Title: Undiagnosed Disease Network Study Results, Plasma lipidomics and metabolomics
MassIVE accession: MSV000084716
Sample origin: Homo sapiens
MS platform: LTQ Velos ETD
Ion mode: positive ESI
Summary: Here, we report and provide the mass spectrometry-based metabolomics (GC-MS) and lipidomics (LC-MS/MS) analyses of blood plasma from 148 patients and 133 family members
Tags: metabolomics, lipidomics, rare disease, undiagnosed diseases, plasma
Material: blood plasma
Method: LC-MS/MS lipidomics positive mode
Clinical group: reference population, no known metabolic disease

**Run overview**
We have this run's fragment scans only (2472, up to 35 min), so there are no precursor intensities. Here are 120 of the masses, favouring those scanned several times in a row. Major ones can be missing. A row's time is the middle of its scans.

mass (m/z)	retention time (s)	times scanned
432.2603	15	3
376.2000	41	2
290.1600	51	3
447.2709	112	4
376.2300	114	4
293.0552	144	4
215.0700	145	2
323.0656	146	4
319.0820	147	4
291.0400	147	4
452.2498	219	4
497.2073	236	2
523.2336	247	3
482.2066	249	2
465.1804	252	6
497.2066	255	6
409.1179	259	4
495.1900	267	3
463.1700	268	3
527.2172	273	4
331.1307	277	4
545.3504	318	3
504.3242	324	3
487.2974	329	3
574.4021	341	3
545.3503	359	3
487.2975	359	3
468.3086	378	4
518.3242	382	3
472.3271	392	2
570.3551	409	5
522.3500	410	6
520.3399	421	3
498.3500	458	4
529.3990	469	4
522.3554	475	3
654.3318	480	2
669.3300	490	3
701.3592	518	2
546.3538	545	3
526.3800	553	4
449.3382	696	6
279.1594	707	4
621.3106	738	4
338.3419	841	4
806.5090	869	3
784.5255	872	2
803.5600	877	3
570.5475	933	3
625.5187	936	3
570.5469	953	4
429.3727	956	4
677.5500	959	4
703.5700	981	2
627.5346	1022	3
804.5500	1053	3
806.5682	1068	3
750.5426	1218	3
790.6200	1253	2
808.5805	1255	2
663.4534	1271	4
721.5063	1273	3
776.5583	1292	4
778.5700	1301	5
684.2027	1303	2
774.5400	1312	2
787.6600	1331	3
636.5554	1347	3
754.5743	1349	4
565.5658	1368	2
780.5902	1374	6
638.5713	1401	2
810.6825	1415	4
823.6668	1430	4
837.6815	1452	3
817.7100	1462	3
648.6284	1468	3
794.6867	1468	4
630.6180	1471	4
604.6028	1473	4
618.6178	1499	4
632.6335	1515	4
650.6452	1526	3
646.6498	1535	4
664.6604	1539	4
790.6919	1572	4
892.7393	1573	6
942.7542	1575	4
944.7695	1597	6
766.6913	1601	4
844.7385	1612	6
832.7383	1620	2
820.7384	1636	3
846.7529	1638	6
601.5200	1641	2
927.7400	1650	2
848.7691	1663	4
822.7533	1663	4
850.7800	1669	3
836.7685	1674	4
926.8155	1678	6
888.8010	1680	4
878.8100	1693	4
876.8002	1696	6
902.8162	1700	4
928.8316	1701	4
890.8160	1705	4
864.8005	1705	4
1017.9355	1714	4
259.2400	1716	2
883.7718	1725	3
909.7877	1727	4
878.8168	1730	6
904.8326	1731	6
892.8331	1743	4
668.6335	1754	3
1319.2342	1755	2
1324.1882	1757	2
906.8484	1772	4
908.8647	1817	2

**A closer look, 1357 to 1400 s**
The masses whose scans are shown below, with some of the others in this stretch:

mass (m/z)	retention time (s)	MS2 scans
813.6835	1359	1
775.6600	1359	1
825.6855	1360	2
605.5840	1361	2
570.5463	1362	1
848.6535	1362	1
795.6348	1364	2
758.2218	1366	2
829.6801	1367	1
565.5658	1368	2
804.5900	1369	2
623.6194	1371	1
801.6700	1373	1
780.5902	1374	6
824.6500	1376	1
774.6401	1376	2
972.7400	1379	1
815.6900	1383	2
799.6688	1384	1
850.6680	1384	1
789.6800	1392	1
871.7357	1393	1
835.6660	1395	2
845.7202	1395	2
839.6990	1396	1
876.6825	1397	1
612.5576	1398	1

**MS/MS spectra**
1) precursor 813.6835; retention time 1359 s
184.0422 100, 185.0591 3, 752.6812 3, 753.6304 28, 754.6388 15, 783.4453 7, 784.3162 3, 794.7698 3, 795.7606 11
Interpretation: Ion formula C47H94N2O6P+; adduct and structure open. This scan alone may not settle the call.

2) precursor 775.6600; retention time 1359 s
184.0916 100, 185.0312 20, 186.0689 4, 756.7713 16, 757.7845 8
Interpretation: Ion formula probably C44H90N2O6P+. What was isolated is the M+2 isotope of that ion.

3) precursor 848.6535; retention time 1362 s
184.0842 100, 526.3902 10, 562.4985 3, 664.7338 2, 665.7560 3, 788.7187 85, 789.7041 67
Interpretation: Ion formula probably C50H91NO7P+.

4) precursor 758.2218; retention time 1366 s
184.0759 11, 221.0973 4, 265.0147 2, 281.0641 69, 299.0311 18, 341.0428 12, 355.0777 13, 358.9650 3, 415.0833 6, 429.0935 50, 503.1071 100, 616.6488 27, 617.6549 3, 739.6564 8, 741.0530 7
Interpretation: Likely siloxane background ion. This scan alone may not settle the call.

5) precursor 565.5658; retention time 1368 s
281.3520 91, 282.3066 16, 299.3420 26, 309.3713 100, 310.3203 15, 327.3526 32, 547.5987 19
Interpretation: Ion formula probably C36H73N2O2+. This scan alone may not settle the call. Some main peaks are unassigned, so the spectrum may be mixed.

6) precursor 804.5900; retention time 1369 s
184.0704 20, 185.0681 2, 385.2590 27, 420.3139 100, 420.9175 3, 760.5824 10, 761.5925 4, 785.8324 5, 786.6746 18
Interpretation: C47H83NO7P+; most likely C47H84NO8P as [M+H-H2O]+. No structure assigned. Class: Glycerophospholipids.

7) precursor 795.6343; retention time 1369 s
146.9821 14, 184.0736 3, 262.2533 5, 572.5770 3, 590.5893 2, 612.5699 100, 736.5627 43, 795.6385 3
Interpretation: C44H89N2NaO6P+; most likely C44H89N2O6P as [M+Na]+. No structure assigned. Class: Sphingolipids.
Fragment ions:
m/z 146.9821 C2H5NaO4P+
m/z 262.2533 C18H32N+
m/z 736.5627 C41H80NNaO6P+ (C3H9N lost)
m/z 795.6385 C44H89N2NaO6P+ precursor

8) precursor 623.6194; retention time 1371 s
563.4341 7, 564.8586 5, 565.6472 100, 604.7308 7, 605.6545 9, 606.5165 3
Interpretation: Likely inorganic or metal-containing ion.

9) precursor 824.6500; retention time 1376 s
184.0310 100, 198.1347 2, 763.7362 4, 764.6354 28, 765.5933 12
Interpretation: A weak lead: PC 40:2, C48H92NO8P, [M+H-H2O]+.
Fragment ions:
m/z 764.6354 C46H87NO5P+ (C2H4O2 lost)

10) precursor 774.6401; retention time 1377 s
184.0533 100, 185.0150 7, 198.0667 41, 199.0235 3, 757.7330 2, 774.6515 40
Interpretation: A weak lead: PC O-36:1, C44H88NO7P, [M+H]+. This scan alone may not settle the call.
Fragment ions:
m/z 198.0667 C13H10O2+•

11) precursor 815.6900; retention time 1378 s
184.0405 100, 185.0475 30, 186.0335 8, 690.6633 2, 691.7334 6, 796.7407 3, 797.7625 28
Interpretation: Likely the lipid SM 42:2;O2 (C47H93N2O6P, [M+H]+). What was isolated is the M+2 isotope of that ion.

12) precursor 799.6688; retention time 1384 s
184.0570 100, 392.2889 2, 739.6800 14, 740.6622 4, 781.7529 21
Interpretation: Ion formula probably C46H92N2O6P+. This scan alone may not settle the call. Some main peaks are unassigned, so the spectrum may be mixed.

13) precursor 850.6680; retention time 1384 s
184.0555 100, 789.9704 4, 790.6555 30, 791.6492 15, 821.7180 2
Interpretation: Ion formula probably C50H93NO7P+. Some main peaks are unassigned, so the spectrum may be mixed.

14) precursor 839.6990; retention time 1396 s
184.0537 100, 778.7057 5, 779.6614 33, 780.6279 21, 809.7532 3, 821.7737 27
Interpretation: Ion formula probably C49H96N2O6P+. This scan alone may not settle the call.

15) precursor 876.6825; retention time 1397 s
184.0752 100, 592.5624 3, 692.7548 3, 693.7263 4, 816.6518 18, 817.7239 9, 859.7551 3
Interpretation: Ion formula probably C52H95NO7P+.
Fragment ions:
m/z 184.0752 C12H10NO+

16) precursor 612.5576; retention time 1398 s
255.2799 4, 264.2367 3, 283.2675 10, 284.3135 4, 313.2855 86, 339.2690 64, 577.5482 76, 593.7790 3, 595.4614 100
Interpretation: Ion formula C37H74NO5+; adduct and structure open. This scan alone may not settle the call.

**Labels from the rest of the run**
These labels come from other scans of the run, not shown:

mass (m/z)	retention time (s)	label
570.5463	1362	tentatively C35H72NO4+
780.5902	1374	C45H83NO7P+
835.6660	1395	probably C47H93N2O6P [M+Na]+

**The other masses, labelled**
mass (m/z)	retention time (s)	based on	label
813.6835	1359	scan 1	probably C47H94N2O6P+
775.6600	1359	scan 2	perhaps an isotope peak of C44H90N2O6P+
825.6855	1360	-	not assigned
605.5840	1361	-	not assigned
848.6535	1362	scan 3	tentatively C50H91NO7P+
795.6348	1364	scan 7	probably C44H89N2O6P [M+Na]+
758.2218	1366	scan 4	probably a siloxane background ion
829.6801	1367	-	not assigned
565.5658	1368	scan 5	tentatively C36H73N2O2+ (the spectrum may be mixed)
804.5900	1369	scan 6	probably C47H84NO8P [M+H-H2O]+
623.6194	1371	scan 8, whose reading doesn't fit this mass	not assigned
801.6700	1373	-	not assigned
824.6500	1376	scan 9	tentatively PC 40:2, C48H92NO8P [M+H-H2O]+
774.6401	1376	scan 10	tentatively PC O-36:1, C44H88NO7P [M+H]+
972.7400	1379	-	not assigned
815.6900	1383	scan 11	perhaps an isotope peak of C47H94N2O6P+
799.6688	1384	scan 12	tentatively C46H92N2O6P+ (the spectrum may be mixed)
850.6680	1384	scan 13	tentatively C50H93NO7P+ (the spectrum may be mixed)
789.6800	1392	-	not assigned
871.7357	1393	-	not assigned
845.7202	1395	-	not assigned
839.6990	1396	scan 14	tentatively C49H96N2O6P+
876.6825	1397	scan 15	tentatively C52H95NO7P+
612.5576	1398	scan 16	probably C37H74NO5+